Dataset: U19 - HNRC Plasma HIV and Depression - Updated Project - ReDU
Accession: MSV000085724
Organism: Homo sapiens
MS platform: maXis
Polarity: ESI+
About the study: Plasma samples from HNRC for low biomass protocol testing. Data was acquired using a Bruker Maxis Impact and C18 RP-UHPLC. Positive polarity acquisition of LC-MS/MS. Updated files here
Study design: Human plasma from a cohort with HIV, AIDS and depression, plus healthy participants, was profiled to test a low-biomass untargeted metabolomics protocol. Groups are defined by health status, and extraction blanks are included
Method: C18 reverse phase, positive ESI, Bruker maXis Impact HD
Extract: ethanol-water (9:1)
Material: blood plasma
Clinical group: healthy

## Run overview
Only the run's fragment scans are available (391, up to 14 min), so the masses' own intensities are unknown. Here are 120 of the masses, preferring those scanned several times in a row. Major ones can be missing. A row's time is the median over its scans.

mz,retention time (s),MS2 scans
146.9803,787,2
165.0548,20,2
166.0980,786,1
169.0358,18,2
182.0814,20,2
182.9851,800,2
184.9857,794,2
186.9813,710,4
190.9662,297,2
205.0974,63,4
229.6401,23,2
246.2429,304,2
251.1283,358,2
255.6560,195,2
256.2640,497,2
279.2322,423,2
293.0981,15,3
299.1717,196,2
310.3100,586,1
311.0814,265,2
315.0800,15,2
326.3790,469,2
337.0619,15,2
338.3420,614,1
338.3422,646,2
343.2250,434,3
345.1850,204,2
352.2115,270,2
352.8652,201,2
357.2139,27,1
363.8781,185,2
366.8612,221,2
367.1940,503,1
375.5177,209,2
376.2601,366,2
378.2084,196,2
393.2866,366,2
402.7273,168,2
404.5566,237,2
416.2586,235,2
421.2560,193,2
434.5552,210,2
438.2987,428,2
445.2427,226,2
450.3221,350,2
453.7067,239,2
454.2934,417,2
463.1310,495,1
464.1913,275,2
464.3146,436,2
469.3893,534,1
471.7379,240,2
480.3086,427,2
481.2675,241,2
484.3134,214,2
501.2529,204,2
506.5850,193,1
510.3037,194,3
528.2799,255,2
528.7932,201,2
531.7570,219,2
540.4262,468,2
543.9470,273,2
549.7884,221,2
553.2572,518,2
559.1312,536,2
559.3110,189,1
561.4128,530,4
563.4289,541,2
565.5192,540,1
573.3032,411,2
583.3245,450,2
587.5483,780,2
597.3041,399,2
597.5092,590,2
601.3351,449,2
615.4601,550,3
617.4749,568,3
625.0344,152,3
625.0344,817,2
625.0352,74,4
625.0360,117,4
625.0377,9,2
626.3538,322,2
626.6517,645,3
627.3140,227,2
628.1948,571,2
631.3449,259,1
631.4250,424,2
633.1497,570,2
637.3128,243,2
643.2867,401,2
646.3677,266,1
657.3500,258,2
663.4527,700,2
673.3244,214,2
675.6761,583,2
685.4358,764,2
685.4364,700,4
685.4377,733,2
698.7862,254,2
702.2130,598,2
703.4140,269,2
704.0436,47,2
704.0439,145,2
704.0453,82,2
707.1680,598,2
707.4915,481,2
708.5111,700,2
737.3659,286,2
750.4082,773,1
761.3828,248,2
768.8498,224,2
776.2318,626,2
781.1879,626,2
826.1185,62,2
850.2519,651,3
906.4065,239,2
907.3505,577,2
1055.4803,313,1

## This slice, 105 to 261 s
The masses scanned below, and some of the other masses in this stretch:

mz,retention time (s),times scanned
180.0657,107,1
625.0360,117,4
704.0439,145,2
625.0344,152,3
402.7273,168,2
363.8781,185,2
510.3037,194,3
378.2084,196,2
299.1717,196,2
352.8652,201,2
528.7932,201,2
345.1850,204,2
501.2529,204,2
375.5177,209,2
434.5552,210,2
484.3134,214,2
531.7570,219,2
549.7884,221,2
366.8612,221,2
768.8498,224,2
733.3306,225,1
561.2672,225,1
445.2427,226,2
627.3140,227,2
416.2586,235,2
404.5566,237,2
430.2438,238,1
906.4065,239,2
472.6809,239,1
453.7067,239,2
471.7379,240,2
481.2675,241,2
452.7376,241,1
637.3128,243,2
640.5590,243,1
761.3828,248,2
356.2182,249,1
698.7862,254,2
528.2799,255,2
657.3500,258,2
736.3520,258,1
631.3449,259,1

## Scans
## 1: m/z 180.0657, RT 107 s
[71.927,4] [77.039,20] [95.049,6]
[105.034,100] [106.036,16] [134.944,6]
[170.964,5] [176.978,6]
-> Ion formula C9H10NO3+; adduct and structure open. Likely class: Benzene and substituted derivatives.
Peak formulas, by exact mass:
- 105.034: C7H5O+ (loss of C2H5NO2)
- 95.049: C6H7O+ (loss of C3H3NO2)
- 77.039: C6H5+

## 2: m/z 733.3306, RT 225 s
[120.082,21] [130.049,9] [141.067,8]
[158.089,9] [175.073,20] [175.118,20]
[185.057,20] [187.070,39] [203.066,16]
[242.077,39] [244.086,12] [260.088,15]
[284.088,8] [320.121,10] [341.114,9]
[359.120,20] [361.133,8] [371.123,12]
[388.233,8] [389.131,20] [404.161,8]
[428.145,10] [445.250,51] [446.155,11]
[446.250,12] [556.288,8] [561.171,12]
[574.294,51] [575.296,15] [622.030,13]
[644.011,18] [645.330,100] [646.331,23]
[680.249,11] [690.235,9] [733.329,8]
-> Level 4: C37H42F2N8O6 | [M+H]+.
Peak formulas, by exact mass:
- 733.329: precursor
- 561.171: C28H23F2N6O5+
- 388.233: C12H31FN7O6+
- 242.077: C9H12N3O5+
- 187.070: C5H9N5O3+•
- 141.067: C3H10FN2O3+
- 130.049: C5H8NO3+
- 120.082: C5H11FNO+

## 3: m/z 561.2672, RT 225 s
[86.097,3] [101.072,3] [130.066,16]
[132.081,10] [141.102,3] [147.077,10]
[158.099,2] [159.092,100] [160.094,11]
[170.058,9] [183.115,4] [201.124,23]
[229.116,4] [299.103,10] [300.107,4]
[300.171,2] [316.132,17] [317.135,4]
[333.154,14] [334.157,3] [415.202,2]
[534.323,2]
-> Likely formula C26H36N6O8 ([M+H]+, ion C26H37N6O8+). Likely class: Polypeptides.
Ranked candidates for C26H36N6O8 [M+H]+:
- CCC(C)C(NC(=O)C(N)CC(=O)O)C(=O)NC(Cc1c[nH]c2ccccc12)C(=O)NC(CCC(N)=O)C(=O)O (in silico): 11%
- CC(C)CC(NC(=O)C(N)CC(=O)O)C(=O)NC(Cc1c[nH]c2ccccc12)C(=O)NC(CCC(N)=O)C(=O)O (in silico): 7%
- something else: 82%
Peak formulas, by exact mass:
- 333.154: C15H25O8+
- 316.132: C18H20O5+•
- 201.124: C9H17N2O3+
- 159.092: C10H11N2+
- 147.077: C5H11N2O3+
- 132.081: C9H10N+
- 130.066: C9H8N+

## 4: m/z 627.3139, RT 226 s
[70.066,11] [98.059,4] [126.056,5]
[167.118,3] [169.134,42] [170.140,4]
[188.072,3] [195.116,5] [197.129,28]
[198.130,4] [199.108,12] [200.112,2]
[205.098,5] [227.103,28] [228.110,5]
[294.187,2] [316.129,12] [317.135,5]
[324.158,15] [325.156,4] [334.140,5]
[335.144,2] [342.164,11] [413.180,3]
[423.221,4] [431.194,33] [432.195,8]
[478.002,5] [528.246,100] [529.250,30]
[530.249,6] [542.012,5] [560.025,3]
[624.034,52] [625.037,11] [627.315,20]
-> Likely formula C31H42N6O8 ([M+H]+, ion C31H43N6O8+). Likely class: Polypeptides.
Ranked candidates for C31H42N6O8 [M+H]+:
- CC(C)C(N)C(=O)N1CCCC1C(=O)N1CCCC1C(=O)NC(CCC(=O)O)C(=O)NC(Cc1c[nH]c2ccccc12)C(=O)O (in silico): 23%
- something else: 77%
Peak formulas, by exact mass:
- 627.315: precursor
- 528.246: C26H34N5O7+ (loss of C5H9NO)
- 431.194: C21H27N4O6+
- 342.164: C13H22N6O5+•
- 334.140: C16H20N3O5+
- 205.098: C11H13N2O2+
- 199.108: C9H15N2O3+
- 197.129: C10H17N2O2+
- 169.134: C9H17N2O+
- 126.056: C6H8NO2+

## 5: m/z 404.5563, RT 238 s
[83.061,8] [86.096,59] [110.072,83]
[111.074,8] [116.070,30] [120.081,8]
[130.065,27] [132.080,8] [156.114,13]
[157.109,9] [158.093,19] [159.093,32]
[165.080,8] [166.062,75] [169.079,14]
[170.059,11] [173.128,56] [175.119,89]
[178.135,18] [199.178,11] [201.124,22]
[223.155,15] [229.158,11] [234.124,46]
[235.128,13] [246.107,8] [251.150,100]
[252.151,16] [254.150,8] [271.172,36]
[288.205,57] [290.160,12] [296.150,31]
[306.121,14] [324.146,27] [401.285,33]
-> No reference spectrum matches. Formula: undetermined. By mass alone: 130.065 C9H8N+, 120.081 C8H10N+, 110.072 C5H8N3+, 86.096 C5H12N+, 83.061 C4H7N2+.

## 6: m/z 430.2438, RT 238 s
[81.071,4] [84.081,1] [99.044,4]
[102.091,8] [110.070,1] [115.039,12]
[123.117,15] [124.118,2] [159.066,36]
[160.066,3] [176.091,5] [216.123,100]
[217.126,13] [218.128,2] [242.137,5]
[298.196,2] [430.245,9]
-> Likely COC(=O)CCC(=O)OCCN1C(C)(C)CC(OC(=O)CCC(=O)OC)CC1(C)C (C21H35NO8, [M+H]+). Likely class: Carboxylic acids and derivatives.
Ranked candidates for C21H35NO8 [M+H]+:
- COC(=O)CCC(=O)OCCN1C(C)(C)CC(OC(=O)CCC(=O)OC)CC1(C)C: 78%
- something else: 22%
Peak formulas, by exact mass:
- 430.245: precursor
- 216.123: C10H18NO4+
- 176.091: C7H14NO4+
- 159.066: C7H11O4+ (*CCOC(=O)CCC(=O)OC)
- 123.117: C9H15+
- 115.039: C5H7O3+ (*C(=O)CCC(=O)OC)
- 102.091: C5H12NO+
- 99.044: C5H7O2+

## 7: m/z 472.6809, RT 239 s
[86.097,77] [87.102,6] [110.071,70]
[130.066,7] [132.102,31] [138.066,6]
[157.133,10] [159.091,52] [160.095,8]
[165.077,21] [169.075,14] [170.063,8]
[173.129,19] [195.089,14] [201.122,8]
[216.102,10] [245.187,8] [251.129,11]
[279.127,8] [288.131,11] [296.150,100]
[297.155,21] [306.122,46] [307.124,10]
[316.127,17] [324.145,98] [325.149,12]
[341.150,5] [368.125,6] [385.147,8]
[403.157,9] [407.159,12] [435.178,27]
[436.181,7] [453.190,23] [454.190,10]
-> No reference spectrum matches. Formula: undetermined. By mass alone: 173.129 C8H17N2O2+, 159.091 C10H11N2+, 138.066 C6H8N3O+, 132.102 C6H14NO2+, 130.066 C9H8N+, 110.071 C5H8N3+, 86.097 C5H12N+.

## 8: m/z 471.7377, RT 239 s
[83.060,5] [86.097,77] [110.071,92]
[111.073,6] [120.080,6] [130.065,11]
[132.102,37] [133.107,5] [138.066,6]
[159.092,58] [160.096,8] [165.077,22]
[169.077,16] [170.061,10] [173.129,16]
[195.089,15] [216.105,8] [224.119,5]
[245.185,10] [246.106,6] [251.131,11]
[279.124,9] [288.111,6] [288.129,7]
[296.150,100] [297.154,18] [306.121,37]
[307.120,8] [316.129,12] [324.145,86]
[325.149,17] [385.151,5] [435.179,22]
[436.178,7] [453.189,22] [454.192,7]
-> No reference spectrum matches. Formula: undetermined. By mass alone: 159.092 C10H11N2+, 138.066 C6H8N3O+, 132.102 C6H14NO2+, 130.065 C9H8N+, 110.071 C5H8N3+, 86.097 C5H12N+, 83.060 C4H7N2+.

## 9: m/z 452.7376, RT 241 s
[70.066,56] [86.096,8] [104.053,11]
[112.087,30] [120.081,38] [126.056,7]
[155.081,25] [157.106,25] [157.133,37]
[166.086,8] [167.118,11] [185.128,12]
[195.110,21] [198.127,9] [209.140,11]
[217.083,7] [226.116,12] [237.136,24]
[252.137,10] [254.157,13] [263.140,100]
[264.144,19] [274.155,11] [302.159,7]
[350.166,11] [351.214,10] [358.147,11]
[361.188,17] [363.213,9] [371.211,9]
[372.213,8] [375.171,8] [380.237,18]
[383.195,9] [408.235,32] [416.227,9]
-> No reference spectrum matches. Formula: undetermined. By mass alone: 167.118 C9H15N2O+, 155.081 C7H11N2O2+, 120.081 C8H10N+, 112.087 C5H10N3+, 70.066 C4H8N+.

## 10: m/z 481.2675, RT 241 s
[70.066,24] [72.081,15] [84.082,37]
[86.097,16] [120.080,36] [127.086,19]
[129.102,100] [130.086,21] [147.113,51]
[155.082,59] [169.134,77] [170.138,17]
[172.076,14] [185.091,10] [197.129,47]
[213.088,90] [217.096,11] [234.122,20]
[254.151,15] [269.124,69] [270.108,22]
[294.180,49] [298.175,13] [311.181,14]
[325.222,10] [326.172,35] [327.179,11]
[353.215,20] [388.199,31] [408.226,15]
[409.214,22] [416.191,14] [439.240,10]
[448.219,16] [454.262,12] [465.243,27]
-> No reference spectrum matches. Formula: undetermined. By mass alone: 169.134 C9H17N2O+, 155.082 C7H11N2O2+, 147.113 C6H15N2O2+, 130.086 C6H12NO2+, 129.102 C6H13N2O+, 86.097 C5H12N+, 72.081 C4H10N+, 70.066 C4H8N+.

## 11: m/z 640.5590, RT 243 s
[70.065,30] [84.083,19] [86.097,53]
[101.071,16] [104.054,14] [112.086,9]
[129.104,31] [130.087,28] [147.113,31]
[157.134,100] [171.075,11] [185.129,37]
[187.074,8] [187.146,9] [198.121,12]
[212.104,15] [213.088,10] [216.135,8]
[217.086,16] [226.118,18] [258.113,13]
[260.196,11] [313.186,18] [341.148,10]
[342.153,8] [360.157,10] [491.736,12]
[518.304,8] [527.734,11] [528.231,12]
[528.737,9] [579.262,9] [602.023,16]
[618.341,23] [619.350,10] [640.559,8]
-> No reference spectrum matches. Formula: undetermined. By mass alone: 157.134 C8H17N2O+, 147.113 C6H15N2O2+, 130.087 C6H12NO2+, 101.071 C4H9N2O+, 86.097 C5H12N+, 70.065 C4H8N+.

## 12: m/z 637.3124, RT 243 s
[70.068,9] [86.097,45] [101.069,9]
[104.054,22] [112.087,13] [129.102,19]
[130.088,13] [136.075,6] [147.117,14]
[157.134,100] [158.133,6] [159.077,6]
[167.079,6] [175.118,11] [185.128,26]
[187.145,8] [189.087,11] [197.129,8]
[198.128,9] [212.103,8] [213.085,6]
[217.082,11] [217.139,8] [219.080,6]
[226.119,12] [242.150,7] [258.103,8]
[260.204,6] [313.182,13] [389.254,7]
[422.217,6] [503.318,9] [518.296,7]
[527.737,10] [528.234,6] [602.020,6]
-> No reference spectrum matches. Formula: undetermined. By mass alone: 159.077 C6H11N2O3+, 157.134 C8H17N2O+, 147.117 C11H15+, 112.087 C5H10N3+, 86.097 C5H12N+.

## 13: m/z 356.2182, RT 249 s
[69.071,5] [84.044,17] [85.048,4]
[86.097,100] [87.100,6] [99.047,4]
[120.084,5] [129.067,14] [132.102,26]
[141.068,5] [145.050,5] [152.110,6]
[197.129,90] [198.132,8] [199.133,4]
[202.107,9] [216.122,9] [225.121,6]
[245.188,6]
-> Ion formula C17H30N3O5+; adduct and structure open.
Peak formulas, by exact mass:
- 202.107: C9H16NO4+
- 197.129: C10H17N2O2+
- 145.050: C6H9O4+
- 132.102: C6H14NO2+
- 129.067: C5H9N2O2+
- 86.097: C5H12N+
- 84.044: C4H6NO+
- 69.071: C5H9+

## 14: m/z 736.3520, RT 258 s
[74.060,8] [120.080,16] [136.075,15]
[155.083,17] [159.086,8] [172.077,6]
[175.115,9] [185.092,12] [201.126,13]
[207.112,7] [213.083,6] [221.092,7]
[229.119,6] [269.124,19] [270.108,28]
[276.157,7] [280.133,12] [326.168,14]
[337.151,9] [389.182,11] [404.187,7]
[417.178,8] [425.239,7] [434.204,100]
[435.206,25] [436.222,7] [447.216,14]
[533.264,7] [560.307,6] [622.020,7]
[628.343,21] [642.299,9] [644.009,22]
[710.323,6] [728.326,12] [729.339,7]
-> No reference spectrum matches. Formula: undetermined. By mass alone: 120.080 C8H10N+, 74.060 C3H8NO+.

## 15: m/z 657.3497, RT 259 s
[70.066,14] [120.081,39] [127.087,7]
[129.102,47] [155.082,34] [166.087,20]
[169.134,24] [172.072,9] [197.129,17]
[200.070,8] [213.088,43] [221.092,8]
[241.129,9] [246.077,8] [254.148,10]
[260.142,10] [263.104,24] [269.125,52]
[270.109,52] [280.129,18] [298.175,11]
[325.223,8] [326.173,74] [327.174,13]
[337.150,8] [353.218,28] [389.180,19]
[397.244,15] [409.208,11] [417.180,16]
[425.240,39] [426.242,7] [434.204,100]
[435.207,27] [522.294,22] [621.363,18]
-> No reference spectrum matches. Formula: undetermined. By mass alone: 169.134 C9H17N2O+, 155.082 C7H11N2O2+, 129.102 C6H13N2O+, 127.087 C6H11N2O+, 120.081 C8H10N+, 70.066 C4H8N+.

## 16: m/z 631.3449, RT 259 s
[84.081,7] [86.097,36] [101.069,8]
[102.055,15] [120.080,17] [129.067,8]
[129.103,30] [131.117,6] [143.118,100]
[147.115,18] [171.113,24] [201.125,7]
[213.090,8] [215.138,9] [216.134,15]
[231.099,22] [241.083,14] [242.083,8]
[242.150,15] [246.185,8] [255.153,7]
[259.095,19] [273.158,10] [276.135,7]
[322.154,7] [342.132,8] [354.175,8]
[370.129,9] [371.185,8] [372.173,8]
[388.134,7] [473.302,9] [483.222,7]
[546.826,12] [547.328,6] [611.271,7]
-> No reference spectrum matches. Formula: undetermined. By mass alone: 143.118 C7H15N2O+, 129.103 C6H13N2O+, 120.080 C8H10N+, 102.055 C4H8NO2+, 86.097 C5H12N+, 84.081 C5H10N+.

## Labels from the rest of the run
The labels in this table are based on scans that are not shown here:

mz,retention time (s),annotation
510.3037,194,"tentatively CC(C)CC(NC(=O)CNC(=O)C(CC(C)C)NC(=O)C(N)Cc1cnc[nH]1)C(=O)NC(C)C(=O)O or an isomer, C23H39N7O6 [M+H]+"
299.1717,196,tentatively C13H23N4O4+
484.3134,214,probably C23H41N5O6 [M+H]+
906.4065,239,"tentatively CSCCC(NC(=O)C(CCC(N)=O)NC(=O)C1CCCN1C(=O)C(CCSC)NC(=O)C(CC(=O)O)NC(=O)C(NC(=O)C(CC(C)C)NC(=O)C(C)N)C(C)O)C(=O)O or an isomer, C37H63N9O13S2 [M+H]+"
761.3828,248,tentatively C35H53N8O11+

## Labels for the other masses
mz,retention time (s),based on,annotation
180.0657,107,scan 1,C9H10NO3+
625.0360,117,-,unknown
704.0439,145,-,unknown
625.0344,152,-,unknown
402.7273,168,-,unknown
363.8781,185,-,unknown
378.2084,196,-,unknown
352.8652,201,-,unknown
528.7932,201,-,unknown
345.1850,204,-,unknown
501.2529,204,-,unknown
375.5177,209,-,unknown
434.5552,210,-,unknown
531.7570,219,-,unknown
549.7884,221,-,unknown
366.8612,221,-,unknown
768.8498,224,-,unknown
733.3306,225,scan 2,probably C37H42F2N8O6 [M+H]+
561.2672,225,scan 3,probably C26H36N6O8 [M+H]+
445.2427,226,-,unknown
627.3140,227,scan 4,probably C31H42N6O8 [M+H]+
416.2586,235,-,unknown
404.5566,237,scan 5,unknown
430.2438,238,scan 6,"likely COC(=O)CCC(=O)OCCN1C(C)(C)CC(OC(=O)CCC(=O)OC)CC1(C)C, C21H35NO8 [M+H]+, usually a lab contaminant"
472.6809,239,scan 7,unknown
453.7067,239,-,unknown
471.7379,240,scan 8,unknown
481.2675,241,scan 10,unknown
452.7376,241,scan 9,unknown
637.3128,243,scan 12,unknown
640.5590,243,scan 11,unknown
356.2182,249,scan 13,C17H30N3O5+
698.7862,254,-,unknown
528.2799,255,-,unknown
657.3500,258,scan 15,unknown
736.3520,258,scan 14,unknown
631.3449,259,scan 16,unknown